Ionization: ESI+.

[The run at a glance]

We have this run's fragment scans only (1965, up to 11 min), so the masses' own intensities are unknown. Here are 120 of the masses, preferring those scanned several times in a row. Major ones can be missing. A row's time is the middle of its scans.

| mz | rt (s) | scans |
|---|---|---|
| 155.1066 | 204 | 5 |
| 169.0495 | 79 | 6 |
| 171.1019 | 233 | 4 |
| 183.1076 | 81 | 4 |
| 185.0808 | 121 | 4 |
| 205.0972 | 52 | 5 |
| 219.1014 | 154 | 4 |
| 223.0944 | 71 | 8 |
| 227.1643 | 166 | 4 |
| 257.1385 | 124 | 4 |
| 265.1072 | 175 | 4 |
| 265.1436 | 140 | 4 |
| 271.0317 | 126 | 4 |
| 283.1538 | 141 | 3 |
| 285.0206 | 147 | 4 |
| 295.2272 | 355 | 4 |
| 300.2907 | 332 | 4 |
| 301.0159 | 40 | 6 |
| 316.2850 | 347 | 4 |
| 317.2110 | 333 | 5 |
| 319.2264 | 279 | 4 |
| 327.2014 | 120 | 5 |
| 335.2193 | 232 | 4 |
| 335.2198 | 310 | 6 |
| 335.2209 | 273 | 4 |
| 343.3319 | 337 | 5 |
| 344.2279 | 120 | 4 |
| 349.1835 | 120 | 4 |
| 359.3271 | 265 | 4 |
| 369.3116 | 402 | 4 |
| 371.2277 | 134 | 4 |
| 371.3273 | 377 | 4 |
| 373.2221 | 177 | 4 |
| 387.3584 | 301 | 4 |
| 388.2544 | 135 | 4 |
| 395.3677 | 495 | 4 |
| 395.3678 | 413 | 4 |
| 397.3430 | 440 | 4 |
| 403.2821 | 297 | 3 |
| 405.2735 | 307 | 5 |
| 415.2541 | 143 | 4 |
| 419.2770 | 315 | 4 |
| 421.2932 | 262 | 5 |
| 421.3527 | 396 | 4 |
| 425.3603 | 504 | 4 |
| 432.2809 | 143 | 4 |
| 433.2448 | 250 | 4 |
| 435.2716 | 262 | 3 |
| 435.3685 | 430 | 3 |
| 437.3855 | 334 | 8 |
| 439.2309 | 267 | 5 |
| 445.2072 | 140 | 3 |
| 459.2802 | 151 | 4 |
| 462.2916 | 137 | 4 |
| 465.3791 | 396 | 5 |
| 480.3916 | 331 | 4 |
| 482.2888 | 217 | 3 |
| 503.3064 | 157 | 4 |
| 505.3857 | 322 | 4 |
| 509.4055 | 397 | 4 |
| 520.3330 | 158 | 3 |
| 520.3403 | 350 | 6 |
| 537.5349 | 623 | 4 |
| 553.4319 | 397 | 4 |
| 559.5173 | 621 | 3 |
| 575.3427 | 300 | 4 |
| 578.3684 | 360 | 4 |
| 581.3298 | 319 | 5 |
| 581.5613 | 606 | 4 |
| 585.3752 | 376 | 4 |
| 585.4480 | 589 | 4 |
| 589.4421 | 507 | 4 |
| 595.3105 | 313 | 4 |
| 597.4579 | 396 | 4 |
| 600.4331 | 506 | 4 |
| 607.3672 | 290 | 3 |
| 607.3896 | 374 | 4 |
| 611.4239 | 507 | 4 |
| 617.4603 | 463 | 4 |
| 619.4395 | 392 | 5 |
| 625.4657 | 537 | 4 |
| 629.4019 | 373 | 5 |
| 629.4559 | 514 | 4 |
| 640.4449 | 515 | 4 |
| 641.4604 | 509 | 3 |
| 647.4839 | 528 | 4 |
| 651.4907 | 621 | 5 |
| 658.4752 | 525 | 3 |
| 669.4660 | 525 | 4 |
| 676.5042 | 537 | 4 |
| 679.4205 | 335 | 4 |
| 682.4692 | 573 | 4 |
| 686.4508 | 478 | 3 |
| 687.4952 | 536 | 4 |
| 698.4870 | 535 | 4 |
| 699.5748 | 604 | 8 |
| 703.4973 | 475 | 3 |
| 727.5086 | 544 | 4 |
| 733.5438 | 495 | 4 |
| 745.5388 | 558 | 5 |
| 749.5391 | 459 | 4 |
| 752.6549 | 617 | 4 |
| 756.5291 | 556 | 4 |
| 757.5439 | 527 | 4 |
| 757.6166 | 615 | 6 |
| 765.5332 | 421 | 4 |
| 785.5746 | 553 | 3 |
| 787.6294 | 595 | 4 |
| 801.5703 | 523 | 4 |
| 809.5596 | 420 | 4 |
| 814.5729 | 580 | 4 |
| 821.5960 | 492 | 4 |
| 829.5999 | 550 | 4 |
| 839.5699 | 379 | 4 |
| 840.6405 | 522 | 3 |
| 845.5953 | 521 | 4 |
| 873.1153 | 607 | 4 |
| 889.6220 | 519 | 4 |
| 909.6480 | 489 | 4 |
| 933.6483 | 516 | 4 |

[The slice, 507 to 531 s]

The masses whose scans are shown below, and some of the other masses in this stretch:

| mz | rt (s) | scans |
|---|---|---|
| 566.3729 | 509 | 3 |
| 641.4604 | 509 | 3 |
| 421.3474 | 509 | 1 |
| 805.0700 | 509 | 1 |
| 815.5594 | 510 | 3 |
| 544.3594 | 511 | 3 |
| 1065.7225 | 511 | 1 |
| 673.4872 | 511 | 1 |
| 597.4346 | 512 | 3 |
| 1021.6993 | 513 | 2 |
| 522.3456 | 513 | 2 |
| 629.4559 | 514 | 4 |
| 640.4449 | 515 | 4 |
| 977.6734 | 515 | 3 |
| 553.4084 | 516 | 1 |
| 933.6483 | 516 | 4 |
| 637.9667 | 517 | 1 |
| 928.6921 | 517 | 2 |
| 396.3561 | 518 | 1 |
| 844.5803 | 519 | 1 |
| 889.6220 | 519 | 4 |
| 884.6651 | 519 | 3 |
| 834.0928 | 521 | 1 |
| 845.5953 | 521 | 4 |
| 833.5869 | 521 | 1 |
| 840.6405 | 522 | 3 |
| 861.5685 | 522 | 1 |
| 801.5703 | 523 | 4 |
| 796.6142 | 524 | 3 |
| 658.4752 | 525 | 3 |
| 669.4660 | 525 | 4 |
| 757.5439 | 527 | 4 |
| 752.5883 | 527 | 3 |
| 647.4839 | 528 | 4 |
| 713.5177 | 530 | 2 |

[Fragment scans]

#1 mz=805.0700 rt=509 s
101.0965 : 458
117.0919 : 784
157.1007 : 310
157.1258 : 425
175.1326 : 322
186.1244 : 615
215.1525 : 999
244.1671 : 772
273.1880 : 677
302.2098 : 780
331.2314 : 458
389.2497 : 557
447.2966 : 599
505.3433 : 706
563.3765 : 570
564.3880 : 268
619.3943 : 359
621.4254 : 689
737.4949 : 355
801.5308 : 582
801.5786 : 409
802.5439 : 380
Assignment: Fragments with one fitting formula: 157.1007 C12H13+, 101.0965 C6H13O+.

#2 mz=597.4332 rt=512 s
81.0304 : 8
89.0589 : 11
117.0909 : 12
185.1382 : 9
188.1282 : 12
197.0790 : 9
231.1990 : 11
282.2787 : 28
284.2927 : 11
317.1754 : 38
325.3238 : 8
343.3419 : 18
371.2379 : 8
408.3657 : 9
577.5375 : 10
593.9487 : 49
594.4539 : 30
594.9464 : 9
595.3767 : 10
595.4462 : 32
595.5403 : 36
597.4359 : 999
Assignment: Fragments with one fitting formula: 117.0909 C6H13O2+, 89.0589 C4H9O2+.

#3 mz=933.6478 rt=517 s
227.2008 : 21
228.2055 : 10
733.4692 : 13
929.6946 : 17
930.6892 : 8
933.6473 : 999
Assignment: [M+Na]+ of C48H94O15; probably CCCCCCCCCCCC(=O)OCCOCCOCCOCCOCCOCCOCCOCCOCCOCCOCCOCCOC(=O)CCCCCCCCCCC or a near isomer.

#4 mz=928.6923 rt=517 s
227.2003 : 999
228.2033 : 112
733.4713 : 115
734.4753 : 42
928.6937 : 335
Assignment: Appears at about the same time as scan 3, and together they fit one molecule, C48H94O15, as [M+Na]+ there and [M+NH4]+ here. [M+NH4]+ of C48H94O15; probably CCCCCCCCCCCC(=O)OCCOCCOCCOCCOCCOCCOCCOCCOCCOCCOCCOCCOC(=O)CCCCCCCCCCC or a near isomer.
Annotated peaks: m/z 227.2003 C14H27O2+; m/z 928.6937 precursor

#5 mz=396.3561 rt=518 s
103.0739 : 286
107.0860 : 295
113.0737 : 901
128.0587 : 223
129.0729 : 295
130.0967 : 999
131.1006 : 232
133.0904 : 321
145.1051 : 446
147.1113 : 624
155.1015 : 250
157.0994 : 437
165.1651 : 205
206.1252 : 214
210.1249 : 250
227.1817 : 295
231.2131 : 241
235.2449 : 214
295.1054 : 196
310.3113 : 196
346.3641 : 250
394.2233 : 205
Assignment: Fragments with one fitting formula: 130.0967 C5H12N3O+, 107.0860 C8H11+.

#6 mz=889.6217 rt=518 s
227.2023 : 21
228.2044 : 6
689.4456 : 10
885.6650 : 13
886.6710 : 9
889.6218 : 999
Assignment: Tentative composition C46H90NaO14+. A better scan would help confirm this.

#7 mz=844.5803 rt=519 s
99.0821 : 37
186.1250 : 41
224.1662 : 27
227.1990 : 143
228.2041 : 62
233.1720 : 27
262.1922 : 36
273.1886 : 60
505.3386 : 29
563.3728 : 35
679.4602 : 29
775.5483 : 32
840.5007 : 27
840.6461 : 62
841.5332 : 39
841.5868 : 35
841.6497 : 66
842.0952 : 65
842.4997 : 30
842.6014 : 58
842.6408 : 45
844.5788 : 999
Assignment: Tentative composition C47H84NNaO8P+. Another ion of the same compound would help confirm this.

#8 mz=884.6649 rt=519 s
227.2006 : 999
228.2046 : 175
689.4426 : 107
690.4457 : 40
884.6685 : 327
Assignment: [M+NH4]+ of C46H90O14; probably CCCCCCCCCCCC(=O)OCCOCCOCCOCCOCCOCCOCCOCCOCCOCCOCCOC(=O)CCCCCCCCCCC or a near isomer.
Annotated peaks: m/z 227.2006 C14H27O2+; m/z 884.6685 precursor

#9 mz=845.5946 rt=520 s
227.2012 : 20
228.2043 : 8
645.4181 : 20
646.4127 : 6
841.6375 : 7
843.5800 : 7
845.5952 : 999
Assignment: Tentatively CCCCCCCCCCCC(=O)OCCOCCOCCOCCOCCOCCOCCOCCOCCOCCOC(=O)CCCCCCCCCCC or a related isomer (C44H86O13, [M+Na]+).
Annotated peaks: m/z 227.2012 C14H27O2+; m/z 645.4181 C32H62NaO11+; m/z 845.5952 precursor

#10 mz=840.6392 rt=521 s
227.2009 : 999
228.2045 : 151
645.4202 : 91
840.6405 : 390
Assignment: Comes out with scan 9, and together they fit one molecule, C44H86O13, as [M+Na]+ there and [M+NH4]+ here. [M+NH4]+ of C44H86O13; probably CCCCCCCCCCCC(=O)OCCOCCOCCOCCOCCOCCOCCOCCOCCOCCOC(=O)CCCCCCCCCCC or a near isomer.
Annotated peaks: m/z 227.2009 C14H27O2+; m/z 840.6405 precursor

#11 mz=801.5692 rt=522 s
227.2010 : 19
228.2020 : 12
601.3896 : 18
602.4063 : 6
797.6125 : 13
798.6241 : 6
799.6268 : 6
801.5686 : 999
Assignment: Tentative composition C42H82NaO12+. A better scan would help confirm this.

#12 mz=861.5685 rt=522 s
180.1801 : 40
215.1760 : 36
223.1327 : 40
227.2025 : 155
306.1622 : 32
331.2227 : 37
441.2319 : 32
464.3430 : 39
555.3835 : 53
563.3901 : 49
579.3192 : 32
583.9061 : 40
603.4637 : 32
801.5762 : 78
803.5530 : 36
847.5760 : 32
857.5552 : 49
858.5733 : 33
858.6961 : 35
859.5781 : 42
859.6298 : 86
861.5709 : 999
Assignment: Comes out with scan 10, and the two masses fit one molecule, C44H86O13, as [M+NH4]+ there and [M+K]+ here. The ion is then C44H86KO13+.

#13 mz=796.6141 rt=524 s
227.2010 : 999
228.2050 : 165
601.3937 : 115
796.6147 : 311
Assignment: [M+NH4]+ of C42H82O12; probably CCCCCCCCCCCC(=O)OCCOCCOCCOCCOCCOCCOCCOCCOCCOC(=O)CCCCCCCCCCC or a near isomer.
Annotated peaks: m/z 227.2010 C14H27O2+; m/z 796.6147 precursor

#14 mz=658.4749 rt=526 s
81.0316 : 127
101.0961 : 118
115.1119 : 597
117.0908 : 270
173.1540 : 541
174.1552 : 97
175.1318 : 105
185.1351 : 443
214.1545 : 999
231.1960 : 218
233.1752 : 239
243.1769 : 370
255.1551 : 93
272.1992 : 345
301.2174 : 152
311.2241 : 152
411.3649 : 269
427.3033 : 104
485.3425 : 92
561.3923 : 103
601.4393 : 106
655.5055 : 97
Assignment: Fragments with one fitting formula: 173.1540 C10H21O2+, 117.0908 C6H13O2+, 115.1119 C7H15O+, 101.0961 C6H13O+.

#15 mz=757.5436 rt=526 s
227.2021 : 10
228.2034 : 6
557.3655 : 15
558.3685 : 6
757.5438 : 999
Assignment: Tentative composition C40H78NaO11+. Another ion of the same compound would help confirm this.

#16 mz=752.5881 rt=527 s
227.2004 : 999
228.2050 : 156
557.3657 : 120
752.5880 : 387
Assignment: Tentative composition C40H82NO11+. Another ion of the same compound would help confirm this.
Annotated peaks: m/z 227.2004 C14H27O2+; m/z 752.5880 precursor

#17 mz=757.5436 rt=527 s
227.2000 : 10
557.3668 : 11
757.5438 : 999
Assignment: Tentative composition C40H78NaO11+. Another ion of the same compound would help confirm this.
Annotated peaks: m/z 227.2000 C14H27O2+; m/z 557.3668 C28H54NaO9+; m/z 757.5438 precursor

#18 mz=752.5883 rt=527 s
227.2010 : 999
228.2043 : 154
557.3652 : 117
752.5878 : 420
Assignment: Tentative composition C40H82NO11+. Another ion of the same compound would help confirm this.
Annotated peaks: m/z 227.2010 C14H27O2+; m/z 752.5878 precursor

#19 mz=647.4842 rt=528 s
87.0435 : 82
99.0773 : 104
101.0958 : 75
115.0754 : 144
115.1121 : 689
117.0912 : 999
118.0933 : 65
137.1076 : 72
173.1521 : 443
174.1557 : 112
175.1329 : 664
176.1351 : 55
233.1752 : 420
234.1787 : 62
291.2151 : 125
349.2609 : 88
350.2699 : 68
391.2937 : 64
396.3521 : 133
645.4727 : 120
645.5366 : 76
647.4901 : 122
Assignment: Fragments with one fitting formula: 137.1076 C8H13N2+, 117.0912 C6H13O2+, 115.1121 C7H15O+, 115.0754 C6H11O2+, 87.0435 C4H7O2+.

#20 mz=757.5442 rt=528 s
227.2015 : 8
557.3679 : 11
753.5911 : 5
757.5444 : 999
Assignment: Tentative composition C40H78NaO11+. Another ion of the same compound would help confirm this.
Annotated peaks: m/z 227.2015 C14H27O2+; m/z 557.3679 C28H54NaO9+; m/z 757.5444 precursor

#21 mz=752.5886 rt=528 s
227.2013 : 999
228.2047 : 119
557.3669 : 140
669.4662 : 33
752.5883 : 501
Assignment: Tentative composition C40H82NO11+. Another ion of the same compound would help confirm this.
Annotated peaks: m/z 227.2013 C14H27O2+; m/z 752.5883 precursor

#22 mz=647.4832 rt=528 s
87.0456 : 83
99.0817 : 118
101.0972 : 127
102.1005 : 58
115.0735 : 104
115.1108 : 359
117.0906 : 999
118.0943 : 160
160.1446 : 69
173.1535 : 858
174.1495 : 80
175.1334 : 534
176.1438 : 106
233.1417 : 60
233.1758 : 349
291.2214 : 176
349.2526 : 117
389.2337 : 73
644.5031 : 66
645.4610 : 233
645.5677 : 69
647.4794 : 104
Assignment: Fragments with one fitting formula: 174.1495 C9H20NO2+, 173.1535 C10H21O2+, 160.1446 C7H18N3O+.

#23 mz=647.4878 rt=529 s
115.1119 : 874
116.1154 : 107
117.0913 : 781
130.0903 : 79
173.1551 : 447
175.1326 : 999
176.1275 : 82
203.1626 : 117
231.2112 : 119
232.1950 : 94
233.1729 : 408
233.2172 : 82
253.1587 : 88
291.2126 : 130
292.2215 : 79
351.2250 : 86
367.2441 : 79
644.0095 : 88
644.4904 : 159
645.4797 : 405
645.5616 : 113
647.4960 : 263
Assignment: Tentative composition C39H67O7+.
Annotated peaks: m/z 115.1119 C7H15O+; m/z 117.0913 C6H13O2+; m/z 175.1326 C9H19O3+; m/z 231.2112 C17H27+; m/z 253.1587 C18H21O+

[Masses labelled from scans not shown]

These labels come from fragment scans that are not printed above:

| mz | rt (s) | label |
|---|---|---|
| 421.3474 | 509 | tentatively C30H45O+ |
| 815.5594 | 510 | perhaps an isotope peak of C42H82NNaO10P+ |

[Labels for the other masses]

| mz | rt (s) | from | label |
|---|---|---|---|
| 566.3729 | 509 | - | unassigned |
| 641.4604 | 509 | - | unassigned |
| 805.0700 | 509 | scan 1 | unassigned |
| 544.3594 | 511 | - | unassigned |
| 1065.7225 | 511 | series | probably a PEG-type polymer or detergent, one of a series 44.026 Da apart in neutral mass |
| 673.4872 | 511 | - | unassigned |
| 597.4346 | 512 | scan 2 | unassigned |
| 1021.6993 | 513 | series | probably a PEG-type polymer or detergent, one of a series 44.026 Da apart in neutral mass |
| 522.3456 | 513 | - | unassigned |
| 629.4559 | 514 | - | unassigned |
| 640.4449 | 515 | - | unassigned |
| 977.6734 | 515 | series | probably a PEG-type polymer or detergent, one of a series 44.026 Da apart in neutral mass |
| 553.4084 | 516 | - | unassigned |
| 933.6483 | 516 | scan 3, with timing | probably [M+Na]+ of the molecule that gives 928.6921 (C48H94O15), usually a lab contaminant |
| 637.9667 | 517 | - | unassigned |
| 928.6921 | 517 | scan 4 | likely CCCCCCCCCCCC(=O)OCCOCCOCCOCCOCCOCCOCCOCCOCCOCCOCCOCCOC(=O)CCCCCCCCCCC or an isomer, C48H94O15 [M+NH4]+, usually a lab contaminant |
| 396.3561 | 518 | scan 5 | unassigned |
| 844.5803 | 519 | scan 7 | tentatively C47H84NNaO8P+ |
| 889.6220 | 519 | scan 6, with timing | probably [M+Na]+ of the molecule that gives 884.6651 (C46H90O14), usually a lab contaminant |
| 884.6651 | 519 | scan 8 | likely CCCCCCCCCCCC(=O)OCCOCCOCCOCCOCCOCCOCCOCCOCCOCCOCCOC(=O)CCCCCCCCCCC or an isomer, C46H90O14 [M+NH4]+, usually a lab contaminant |
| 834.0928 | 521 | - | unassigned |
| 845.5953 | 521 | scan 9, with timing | probably [M+Na]+ of the molecule that gives 840.6405 (C44H86O13), usually a lab contaminant |
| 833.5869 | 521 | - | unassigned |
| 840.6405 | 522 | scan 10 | likely CCCCCCCCCCCC(=O)OCCOCCOCCOCCOCCOCCOCCOCCOCCOCCOC(=O)CCCCCCCCCCC or an isomer, C44H86O13 [M+NH4]+, usually a lab contaminant |
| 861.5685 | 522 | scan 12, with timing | probably [M+K]+ of the molecule that gives 840.6405 (C44H86O13), usually a lab contaminant |
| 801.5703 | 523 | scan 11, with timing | probably [M+Na]+ of the molecule that gives 796.6142 (C42H82O12), usually a lab contaminant |
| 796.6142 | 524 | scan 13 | likely CCCCCCCCCCCC(=O)OCCOCCOCCOCCOCCOCCOCCOCCOCCOC(=O)CCCCCCCCCCC or an isomer, C42H82O12 [M+NH4]+, usually a lab contaminant |
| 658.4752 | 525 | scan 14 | unassigned |
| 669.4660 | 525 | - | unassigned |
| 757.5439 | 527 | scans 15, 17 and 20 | tentatively C40H78NaO11+, in a PEG-type series, so probably a contaminant |
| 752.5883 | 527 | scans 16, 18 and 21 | tentatively C40H82NO11+ |
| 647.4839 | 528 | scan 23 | tentatively C39H67O7+ |
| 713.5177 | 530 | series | probably a PEG-type polymer or detergent, one of a series 44.026 Da apart in neutral mass |

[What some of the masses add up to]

- At 517 s, 2 masses probably come from one molecule, likely CCCCCCCCCCCC(=O)OCCOCCOCCOCCOCCOCCOCCOCCOCCOCCOCCOCCOC(=O)CCCCCCCCCCC or an isomer (C48H94O15), usually a lab contaminant: 928.6921 [M+NH4]+ and 933.6483 [M+Na]+.
- At 519 s, 2 masses probably come from one molecule, likely CCCCCCCCCCCC(=O)OCCOCCOCCOCCOCCOCCOCCOCCOCCOCCOCCOC(=O)CCCCCCCCCCC or an isomer (C46H90O14), usually a lab contaminant: 884.6651 [M+NH4]+ and 889.6220 [M+Na]+.
- At 522 s, 3 masses probably come from one molecule, likely CCCCCCCCCCCC(=O)OCCOCCOCCOCCOCCOCCOCCOCCOCCOCCOC(=O)CCCCCCCCCCC or an isomer (C44H86O13), usually a lab contaminant: 840.6405 [M+NH4]+, 845.5953 [M+Na]+ and 861.5685 [M+K]+.
- At 524 s, 2 masses probably come from one molecule, likely CCCCCCCCCCCC(=O)OCCOCCOCCOCCOCCOCCOCCOCCOCCOC(=O)CCCCCCCCCCC or an isomer (C42H82O12), usually a lab contaminant: 796.6142 [M+NH4]+ and 801.5703 [M+Na]+.